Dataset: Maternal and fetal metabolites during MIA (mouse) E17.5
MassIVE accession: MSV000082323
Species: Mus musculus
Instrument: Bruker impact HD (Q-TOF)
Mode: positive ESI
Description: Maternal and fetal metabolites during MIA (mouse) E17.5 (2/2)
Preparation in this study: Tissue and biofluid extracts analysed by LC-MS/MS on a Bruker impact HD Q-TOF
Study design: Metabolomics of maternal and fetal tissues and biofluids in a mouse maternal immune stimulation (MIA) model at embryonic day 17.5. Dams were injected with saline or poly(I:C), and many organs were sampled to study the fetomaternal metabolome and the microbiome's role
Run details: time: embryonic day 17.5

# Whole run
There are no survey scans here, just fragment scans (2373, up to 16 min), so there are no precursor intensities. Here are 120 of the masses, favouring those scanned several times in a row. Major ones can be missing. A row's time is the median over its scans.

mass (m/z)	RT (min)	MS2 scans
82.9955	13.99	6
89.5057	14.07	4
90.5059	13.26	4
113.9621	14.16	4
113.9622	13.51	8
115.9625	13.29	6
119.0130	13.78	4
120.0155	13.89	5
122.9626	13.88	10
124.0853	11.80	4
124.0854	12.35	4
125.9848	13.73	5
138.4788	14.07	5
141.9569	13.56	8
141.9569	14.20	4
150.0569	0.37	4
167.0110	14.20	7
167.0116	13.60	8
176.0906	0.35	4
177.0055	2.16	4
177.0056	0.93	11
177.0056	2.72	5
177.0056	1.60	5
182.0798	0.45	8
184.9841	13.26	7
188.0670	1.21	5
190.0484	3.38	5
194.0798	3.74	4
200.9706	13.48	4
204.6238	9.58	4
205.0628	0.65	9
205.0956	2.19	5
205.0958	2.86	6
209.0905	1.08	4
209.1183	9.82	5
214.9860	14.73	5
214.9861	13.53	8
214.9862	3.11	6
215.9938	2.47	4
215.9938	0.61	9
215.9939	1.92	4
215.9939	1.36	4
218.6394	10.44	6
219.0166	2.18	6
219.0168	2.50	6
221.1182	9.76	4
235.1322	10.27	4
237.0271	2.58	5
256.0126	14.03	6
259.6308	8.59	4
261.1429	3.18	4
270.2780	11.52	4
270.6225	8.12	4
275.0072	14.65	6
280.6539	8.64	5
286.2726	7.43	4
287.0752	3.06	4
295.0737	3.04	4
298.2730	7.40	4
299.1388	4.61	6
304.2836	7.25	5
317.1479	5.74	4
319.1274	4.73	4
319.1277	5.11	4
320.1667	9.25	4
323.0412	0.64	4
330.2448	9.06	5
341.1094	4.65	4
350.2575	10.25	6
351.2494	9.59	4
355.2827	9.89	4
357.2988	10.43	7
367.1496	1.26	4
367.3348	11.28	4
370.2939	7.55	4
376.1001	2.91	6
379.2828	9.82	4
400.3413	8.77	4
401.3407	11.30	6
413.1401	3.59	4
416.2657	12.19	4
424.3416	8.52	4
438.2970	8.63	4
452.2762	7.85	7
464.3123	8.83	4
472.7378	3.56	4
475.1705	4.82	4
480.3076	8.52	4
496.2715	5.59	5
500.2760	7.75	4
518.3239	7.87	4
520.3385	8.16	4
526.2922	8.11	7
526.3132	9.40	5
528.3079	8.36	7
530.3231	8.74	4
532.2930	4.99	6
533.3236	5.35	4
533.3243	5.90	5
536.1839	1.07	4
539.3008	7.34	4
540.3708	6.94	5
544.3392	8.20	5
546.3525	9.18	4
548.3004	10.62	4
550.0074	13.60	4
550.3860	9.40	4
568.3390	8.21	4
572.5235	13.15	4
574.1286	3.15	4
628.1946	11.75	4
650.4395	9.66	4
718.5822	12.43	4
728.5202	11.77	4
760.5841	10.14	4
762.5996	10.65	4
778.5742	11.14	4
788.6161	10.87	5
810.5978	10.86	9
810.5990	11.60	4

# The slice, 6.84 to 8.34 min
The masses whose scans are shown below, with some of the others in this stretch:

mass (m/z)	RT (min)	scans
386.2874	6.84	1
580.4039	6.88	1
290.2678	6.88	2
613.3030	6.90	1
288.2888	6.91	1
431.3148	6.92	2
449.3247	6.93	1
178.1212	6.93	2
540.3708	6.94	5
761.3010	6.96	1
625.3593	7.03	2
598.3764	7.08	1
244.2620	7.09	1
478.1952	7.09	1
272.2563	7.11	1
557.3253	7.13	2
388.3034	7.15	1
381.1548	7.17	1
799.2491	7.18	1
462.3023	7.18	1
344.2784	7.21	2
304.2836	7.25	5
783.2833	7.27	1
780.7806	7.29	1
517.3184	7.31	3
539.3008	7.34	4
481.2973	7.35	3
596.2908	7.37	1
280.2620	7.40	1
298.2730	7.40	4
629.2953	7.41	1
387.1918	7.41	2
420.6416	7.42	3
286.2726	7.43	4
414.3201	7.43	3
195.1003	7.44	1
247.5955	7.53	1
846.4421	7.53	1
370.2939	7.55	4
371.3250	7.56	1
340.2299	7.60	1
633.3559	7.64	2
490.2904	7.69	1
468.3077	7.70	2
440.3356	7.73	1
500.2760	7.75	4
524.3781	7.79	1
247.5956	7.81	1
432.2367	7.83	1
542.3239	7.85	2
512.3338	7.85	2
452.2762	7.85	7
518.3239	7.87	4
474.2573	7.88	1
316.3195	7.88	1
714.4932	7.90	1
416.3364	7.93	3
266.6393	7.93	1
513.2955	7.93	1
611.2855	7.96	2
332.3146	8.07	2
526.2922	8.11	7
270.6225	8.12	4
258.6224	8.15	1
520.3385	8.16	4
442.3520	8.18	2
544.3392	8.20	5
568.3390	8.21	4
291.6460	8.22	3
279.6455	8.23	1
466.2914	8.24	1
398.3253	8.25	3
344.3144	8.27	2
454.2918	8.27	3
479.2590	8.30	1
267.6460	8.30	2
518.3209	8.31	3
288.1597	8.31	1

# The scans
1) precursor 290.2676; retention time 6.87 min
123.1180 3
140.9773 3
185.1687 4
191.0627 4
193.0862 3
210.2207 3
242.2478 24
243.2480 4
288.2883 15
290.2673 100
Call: Ion formula probably C16H36NO3+. A better scan would help confirm this.

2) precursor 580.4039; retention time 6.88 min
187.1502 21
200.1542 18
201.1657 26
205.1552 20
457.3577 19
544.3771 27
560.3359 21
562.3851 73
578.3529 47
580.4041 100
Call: Neutral losses: 2 H2O to 544.3771. No confident formula. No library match.

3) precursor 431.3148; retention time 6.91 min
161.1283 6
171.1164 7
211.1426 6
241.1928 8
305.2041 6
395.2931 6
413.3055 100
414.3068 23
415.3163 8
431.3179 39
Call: The ion is C27H43O4+.

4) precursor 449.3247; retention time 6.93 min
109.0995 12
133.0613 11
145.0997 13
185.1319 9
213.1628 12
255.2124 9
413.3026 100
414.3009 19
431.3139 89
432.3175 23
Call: The ion is C27H45O5+.
Assigned peaks:
431.3139 = C27H43O4+ loss of H2O
413.3026 = C27H41O3+ loss of 2 H2O
213.1628 = C16H21+
185.1319 = C14H17+
145.0997 = C11H13+
109.0995 = C8H13+

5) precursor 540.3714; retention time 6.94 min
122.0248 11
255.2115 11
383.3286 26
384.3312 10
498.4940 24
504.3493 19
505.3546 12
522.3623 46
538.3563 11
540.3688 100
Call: Ion formula probably C30H54NO5S+. A better scan would help confirm this.
Assigned peaks:
540.3688 = precursor
505.3546 = C30H51NO3S+•
504.3493 = C30H50NO3S+ loss of 2 H2O
255.2115 = C16H31S+
122.0248 = C3H8NO2S+

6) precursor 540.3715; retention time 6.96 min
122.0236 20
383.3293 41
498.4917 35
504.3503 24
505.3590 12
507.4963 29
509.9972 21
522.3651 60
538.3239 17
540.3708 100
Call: Ion formula probably C30H54NO5S+. A better scan would help confirm this.

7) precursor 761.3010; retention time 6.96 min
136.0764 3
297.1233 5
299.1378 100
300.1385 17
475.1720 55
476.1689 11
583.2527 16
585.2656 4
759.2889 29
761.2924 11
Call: Ion formula probably C39H45N4O12+.
Assigned peaks:
761.2924 = precursor
585.2656 = C33H37N4O6+ loss of C6H8O6
299.1378 = C17H19N2O3+

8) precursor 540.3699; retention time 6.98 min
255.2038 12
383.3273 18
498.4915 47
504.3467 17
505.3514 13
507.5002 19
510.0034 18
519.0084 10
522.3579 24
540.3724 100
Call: Neutral losses: H2O to 522.3579, 2 H2O to 504.3467. No confident formula. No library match.

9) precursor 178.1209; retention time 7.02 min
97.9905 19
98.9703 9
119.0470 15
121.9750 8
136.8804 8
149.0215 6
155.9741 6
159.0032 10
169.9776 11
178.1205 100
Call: Ion formula probably C11H16NO+. A better scan would help confirm this.

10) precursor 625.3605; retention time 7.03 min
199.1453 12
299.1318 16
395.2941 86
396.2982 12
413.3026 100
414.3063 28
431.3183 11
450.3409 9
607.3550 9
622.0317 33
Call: Likely formula C33H52O11 ([M+H]+, ion C33H53O11+). A better scan would help confirm this.
Assigned peaks:
413.3026 = C27H41O3+
299.1318 = C11H23O9+
199.1453 = C15H19+

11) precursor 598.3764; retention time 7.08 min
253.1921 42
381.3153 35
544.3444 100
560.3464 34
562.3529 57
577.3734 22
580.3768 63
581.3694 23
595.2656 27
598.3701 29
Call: Neutral losses: 2 H2O to 562.3529, 3 H2O to 544.3444. No confident formula. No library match.

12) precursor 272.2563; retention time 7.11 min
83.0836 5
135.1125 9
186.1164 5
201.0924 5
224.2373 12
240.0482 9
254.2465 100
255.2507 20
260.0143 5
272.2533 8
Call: Ranked ion formulas (unconfirmed): C16H34NO2+ 0.69. The first would be C16H33NO2 as [M+H]+. If C16H34NO2+: fragments: 254.2465 C16H32NO+, 83.0836 C6H11+. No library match.

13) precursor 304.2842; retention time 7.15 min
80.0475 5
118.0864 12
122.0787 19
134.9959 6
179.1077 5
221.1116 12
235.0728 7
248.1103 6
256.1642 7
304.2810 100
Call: Ion formula probably C17H38NO3+. A better scan would help confirm this.

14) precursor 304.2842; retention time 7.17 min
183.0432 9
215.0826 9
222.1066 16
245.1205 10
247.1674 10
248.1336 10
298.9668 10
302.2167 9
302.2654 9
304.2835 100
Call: Ion formula probably C17H38NO3+. A better scan would help confirm this.

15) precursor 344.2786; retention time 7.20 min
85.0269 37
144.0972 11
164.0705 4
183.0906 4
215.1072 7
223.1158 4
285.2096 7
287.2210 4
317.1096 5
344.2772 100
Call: The ion is C19H38NO4+.

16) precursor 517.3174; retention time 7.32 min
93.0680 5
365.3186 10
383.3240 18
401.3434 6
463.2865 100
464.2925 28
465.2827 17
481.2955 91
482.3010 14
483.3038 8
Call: Likely formula C27H48O7S ([M+H]+, ion C27H49O7S+).
Assigned peaks:
481.2955 = C27H45O5S+ loss of 2 H2O
465.2827 = C23H45O7S+ loss of C4H4
463.2865 = C27H43O4S+ loss of 3 H2O
401.3434 = C24H49O2S+ loss of C3O5
365.3186 = C24H45S+ loss of C3H4O7
93.0680 = C7H9+

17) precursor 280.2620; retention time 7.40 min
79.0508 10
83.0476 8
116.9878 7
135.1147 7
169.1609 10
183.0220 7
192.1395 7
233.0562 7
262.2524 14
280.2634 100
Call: Ion formula probably C18H34NO+.

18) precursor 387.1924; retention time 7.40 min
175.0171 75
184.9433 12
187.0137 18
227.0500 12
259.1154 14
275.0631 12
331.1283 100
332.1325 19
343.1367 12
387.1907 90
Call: Tentatively C#CCCCCC(=O)NC(=O)CC(NC(=O)CCc1ccc(C)cc1)C(=O)O or a related isomer (C21H26N2O5, [M+H]+).
Candidates for C21H26N2O5 [M+H]+, with the chance of each:
C#CCCCCC(=O)NC(=O)CC(NC(=O)CCc1ccc(C)cc1)C(=O)O: 0.41
other: 0.59
Assigned peaks:
387.1907 = precursor
343.1367 = C19H21NO5+•
331.1283 = C17H19N2O5+ loss of C4H8
275.0631 = C13H11N2O5+ loss of C8H16

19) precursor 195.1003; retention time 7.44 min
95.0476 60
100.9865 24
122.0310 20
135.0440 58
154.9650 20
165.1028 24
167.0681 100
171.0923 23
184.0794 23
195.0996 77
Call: Ion formula probably C11H15O3+.

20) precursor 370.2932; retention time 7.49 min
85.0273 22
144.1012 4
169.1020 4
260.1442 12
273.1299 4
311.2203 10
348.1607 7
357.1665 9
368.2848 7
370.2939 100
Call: [M+H]+ of CAR 14:1, C21H39NO4 (rule-based lipid annotation). Double-bond position and branching are not determined.
Assigned peaks:
370.2939 = precursor
311.2203 = C18H31O4+ loss of C3H9N
144.1012 = C7H14NO2+
85.0273 = C4H5O2+

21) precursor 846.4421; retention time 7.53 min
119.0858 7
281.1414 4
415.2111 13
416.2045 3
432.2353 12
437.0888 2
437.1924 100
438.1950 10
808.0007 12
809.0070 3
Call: Ion formula probably C48H64NO12+. This ion alone may not settle the call.
Assigned peaks:
437.1924 = C26H29O6+
432.2353 = C24H34NO6+

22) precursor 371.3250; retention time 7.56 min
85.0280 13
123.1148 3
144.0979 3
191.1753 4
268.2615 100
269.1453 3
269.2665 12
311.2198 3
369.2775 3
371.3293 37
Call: Low-mass fragments fit 85.0280 C4H5O2+. Ranked ion formulas (unconfirmed): C21H43N2O3+ 0.49. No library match.

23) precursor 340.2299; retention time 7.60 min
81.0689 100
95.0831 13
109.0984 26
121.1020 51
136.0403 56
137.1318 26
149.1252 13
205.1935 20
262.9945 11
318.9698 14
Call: Likely formula C19H33NO2S ([M+H]+, ion C19H34NO2S+).
Candidates for C19H33NO2S [M+H]+, with the chance of each:
S-[(2E,6E)-farnesyl]-cysteine methyl ester, COC(=O)C(N)CSCC=C(C)CCC=C(C)CCC=C(C)C: 0.39
other: 0.61
Assigned peaks:
205.1935 = C15H25+ loss of C4H9NO2S
137.1318 = C10H17+
136.0403 = C4H10NO2S+
81.0689 = C6H9+

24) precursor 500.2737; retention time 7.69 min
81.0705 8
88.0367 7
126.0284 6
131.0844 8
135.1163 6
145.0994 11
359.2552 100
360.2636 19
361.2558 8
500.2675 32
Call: Fragments are those of a lysophosphatidylethanolamine. Mass fits LPE 20:5, C25H42NO7P, as [M+H]+. The chain is known only by its carbons and double bonds.
Assigned peaks:
500.2675 = precursor
360.2636 = C19H39NO3P+ loss of C6H4O4
359.2552 = C23H35O3+ loss of C2H8NO4P
145.0994 = C11H13+
135.1163 = C10H15+
131.0844 = C10H11+
81.0705 = C6H9+

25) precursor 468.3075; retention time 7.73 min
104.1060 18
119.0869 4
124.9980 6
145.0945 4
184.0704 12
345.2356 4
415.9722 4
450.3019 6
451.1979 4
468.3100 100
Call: Lipid: LPC 14:0 (C22H46NO7P, [M+H]+).
Assigned peaks:
468.3100 = precursor
124.9980 = C2H6O4P+
104.1060 = C5H14NO+

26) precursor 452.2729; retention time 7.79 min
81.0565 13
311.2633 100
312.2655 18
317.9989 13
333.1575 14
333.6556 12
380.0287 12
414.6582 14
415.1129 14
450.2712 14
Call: The ion is C21H43NO7P+. A better scan would help confirm this. Much of the strong signal is not assigned to this ion.

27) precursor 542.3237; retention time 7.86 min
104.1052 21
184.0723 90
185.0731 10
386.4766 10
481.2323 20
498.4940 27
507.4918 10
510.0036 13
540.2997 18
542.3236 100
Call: LPC 20:5, C28H48NO7P, [M+H]+; lysophosphatidylcholine by its class-specific fragments.
Assigned peaks:
542.3236 = precursor
184.0723 = C5H15NO4P+
104.1052 = C5H14NO+

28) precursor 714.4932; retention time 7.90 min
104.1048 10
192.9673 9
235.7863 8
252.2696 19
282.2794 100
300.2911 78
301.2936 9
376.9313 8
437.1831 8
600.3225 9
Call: No confident formula. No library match.

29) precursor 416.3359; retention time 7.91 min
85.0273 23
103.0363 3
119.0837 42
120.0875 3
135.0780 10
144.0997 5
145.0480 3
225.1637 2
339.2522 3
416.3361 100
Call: Fragments are those of a acylcarnitine. Mass fits CAR 16:0;O, C23H45NO5, as [M+H]+. Only the carbons, unsaturation and extra oxygens of the chain are known.
Assigned peaks:
416.3361 = precursor
339.2522 = C20H35O4+
225.1637 = C17H21+
145.0480 = C6H9O4+
144.0997 = C7H14NO2+
119.0837 = C9H11+
85.0273 = C4H5O2+

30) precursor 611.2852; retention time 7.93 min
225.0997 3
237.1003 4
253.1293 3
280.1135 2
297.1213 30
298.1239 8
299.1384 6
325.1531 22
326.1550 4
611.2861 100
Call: Ion formula probably C35H39N4O6+.
Candidates for C35H38N4O6 [M+H]+, with the chance of each:
C=CC1=C(C)C(C=c2[nH]c(=Cc3[nH]c(C=C4NC(=O)C(C)=C4C=C)c(C)c3CCC(=O)OCC)c(CCC(=O)O)c2C)=NC1=O (in silico): 0.07
C=CC1=C(C)C(O)=NC1=Cc1[nH]c(C=C2N=C(C=C3N=C(O)C(C=C)=C3C)C(C)=C2CCC(=O)OC)c(CCC(=O)OC)c1C: 0.06
C=CC1=C(C)C(=Cc2[nH]c(C=c3[nH]c(=CC4=NC(=O)C(C)=C4C=C)c(C)c3CCC(=O)O)c(CCC(=O)OCC)c2C)NC1=O (in silico): 0.03
other: 0.84
Assigned peaks:
611.2861 = precursor
325.1531 = C19H21N2O3+
297.1213 = C17H17N2O3+
237.1003 = C15H13N2O+
225.0997 = C14H13N2O+

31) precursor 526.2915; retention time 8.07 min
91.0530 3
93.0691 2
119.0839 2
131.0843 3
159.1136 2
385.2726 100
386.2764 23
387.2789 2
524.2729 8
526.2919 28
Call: [M+H]+ of LPE 22:6, C27H44NO7P (rule-based lipid annotation). The chain is known only by its carbons and double bonds.
Assigned peaks:
526.2919 = precursor
385.2726 = C25H37O3+ loss of C2H8NO4P

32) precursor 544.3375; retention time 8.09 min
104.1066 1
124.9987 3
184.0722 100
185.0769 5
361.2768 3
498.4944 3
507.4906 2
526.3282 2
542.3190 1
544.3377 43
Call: Likely formula C28H50NO7P ([M+H]+, ion C28H51NO7P+).
Assigned peaks:
544.3377 = precursor
184.0722 = C5H15NO4P+

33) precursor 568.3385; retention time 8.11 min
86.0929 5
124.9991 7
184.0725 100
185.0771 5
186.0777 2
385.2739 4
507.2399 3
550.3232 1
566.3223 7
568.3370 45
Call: The ion is C30H51NO7P+.
Assigned peaks:
568.3370 = precursor
184.0725 = C5H15NO4P+
124.9991 = C2H6O4P+

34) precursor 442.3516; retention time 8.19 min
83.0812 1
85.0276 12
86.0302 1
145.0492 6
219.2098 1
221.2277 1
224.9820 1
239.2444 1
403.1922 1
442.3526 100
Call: Level 3: CAR 18:1;O | C25H47NO5 | [M+H]+. Only the carbons, unsaturation and extra oxygens of the chain are known.
Assigned peaks:
442.3526 = precursor
219.2098 = C16H27+
145.0492 = C6H9O4+
85.0276 = C4H5O2+

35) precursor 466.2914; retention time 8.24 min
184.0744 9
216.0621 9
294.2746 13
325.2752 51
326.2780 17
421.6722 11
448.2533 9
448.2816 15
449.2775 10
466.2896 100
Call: Ion formula probably C22H45NO7P+.

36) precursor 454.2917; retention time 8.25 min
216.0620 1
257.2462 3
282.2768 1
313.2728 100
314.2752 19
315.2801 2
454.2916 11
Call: lysophosphatidylethanolamine; LPE 16:0; C21H44NO7P; [M+H]+. The spectrum gives chain length, not branching or attachment site.
Assigned peaks:
313.2728 = C19H37O3+ loss of C2H8NO4P

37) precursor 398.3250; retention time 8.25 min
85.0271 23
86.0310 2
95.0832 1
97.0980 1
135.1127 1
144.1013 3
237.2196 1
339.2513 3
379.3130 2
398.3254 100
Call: Level 3: CAR 16:1 | C23H43NO4 | [M+H]+.
Assigned peaks:
398.3254 = precursor
339.2513 = C20H35O4+ loss of C3H9N
237.2196 = C16H29O+ loss of C7H15NO3
144.1013 = C7H14NO2+
85.0271 = C4H5O2+

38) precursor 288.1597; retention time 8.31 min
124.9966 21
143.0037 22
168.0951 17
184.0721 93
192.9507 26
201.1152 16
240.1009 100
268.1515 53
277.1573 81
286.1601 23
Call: Neutral losses: HF to 268.1515. No confident formula. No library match.

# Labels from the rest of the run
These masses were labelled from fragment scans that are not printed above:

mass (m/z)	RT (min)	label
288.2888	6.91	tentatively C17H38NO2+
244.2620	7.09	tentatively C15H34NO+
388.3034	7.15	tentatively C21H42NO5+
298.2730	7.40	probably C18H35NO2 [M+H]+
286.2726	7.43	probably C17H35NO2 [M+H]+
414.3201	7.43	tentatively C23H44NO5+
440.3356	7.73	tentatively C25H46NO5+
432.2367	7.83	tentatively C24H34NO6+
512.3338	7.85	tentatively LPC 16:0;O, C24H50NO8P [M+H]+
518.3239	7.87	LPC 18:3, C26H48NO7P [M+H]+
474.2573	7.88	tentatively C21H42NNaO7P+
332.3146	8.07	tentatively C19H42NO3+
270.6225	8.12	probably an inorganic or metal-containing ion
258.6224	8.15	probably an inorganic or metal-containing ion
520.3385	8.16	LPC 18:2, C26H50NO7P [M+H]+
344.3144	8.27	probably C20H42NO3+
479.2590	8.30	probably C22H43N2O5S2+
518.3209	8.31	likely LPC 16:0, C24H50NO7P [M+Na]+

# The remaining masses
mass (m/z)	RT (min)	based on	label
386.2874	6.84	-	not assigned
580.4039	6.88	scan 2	not assigned
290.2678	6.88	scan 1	tentatively C16H36NO3+
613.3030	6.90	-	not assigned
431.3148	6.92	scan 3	probably C27H43O4+
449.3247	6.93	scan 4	C27H45O5+
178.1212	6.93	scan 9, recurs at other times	tentatively C11H16NO+ (perhaps background, or a peak's tail)
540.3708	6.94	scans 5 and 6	tentatively C30H54NO5S+
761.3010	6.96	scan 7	tentatively C39H45N4O12+
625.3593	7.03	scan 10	probably C33H52O11 [M+H]+
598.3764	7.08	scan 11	not assigned
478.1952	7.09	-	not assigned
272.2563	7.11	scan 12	not assigned
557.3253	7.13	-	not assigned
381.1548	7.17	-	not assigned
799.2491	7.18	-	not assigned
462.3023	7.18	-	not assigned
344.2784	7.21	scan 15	probably C19H38NO4+
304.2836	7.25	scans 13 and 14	tentatively C17H38NO3+
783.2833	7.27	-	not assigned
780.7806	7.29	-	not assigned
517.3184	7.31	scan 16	probably C27H48O7S [M+H]+
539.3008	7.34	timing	probably [M+Na]+ of the molecule that gives 517.3184 (C27H48O7S)
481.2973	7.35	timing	probably [M+H-2H2O]+ of the molecule that gives 517.3184 (C27H48O7S)
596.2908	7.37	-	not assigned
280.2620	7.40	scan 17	tentatively C18H34NO+
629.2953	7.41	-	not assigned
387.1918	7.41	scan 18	tentatively C#CCCCCC(=O)NC(=O)CC(NC(=O)CCc1ccc(C)cc1)C(=O)O or an isomer, C21H26N2O5 [M+H]+
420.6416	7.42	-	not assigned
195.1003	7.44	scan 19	tentatively C11H15O3+
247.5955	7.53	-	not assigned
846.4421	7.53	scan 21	tentatively C48H64NO12+
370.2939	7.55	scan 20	CAR 14:1, C21H39NO4 [M+H]+
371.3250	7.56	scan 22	not assigned
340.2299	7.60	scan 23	probably C19H33NO2S [M+H]+
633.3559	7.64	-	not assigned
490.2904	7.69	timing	probably [M+Na]+ of the molecule that gives 468.3077 (LPC 14:0)
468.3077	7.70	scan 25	LPC 14:0, C22H46NO7P [M+H]+
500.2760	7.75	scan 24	LPE 20:5, C25H42NO7P [M+H]+
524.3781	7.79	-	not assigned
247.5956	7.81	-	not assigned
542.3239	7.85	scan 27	LPC 20:5, C28H48NO7P [M+H]+
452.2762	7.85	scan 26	probably C21H43NO7P+ (the spectrum may be mixed)
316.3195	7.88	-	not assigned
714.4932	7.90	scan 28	not assigned
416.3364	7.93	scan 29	CAR 16:0;O, C23H45NO5 [M+H]+
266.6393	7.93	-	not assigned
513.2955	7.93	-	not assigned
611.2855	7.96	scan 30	tentatively C35H39N4O6+
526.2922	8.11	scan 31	LPE 22:6, C27H44NO7P [M+H]+
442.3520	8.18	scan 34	CAR 18:1;O, C25H47NO5 [M+H]+
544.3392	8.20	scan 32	probably C28H50NO7P [M+H]+
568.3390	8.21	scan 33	C30H51NO7P+
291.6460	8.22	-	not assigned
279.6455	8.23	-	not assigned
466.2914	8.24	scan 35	tentatively C22H45NO7P+
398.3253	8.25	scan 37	CAR 16:1, C23H43NO4 [M+H]+
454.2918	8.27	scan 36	LPE 16:0, C21H44NO7P [M+H]+
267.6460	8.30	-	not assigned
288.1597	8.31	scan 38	not assigned

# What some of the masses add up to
- At 7.31 min, 3 masses probably come from one molecule, C27H48O7S: 517.3184 [M+H]+, 539.3008 [M+Na]+ and 481.2973 [M+H-2H2O]+.
- At 7.70 min, 2 masses probably come from one molecule, LPC 14:0 (C22H46NO7P): 468.3077 [M+H]+ and 490.2904 [M+Na]+.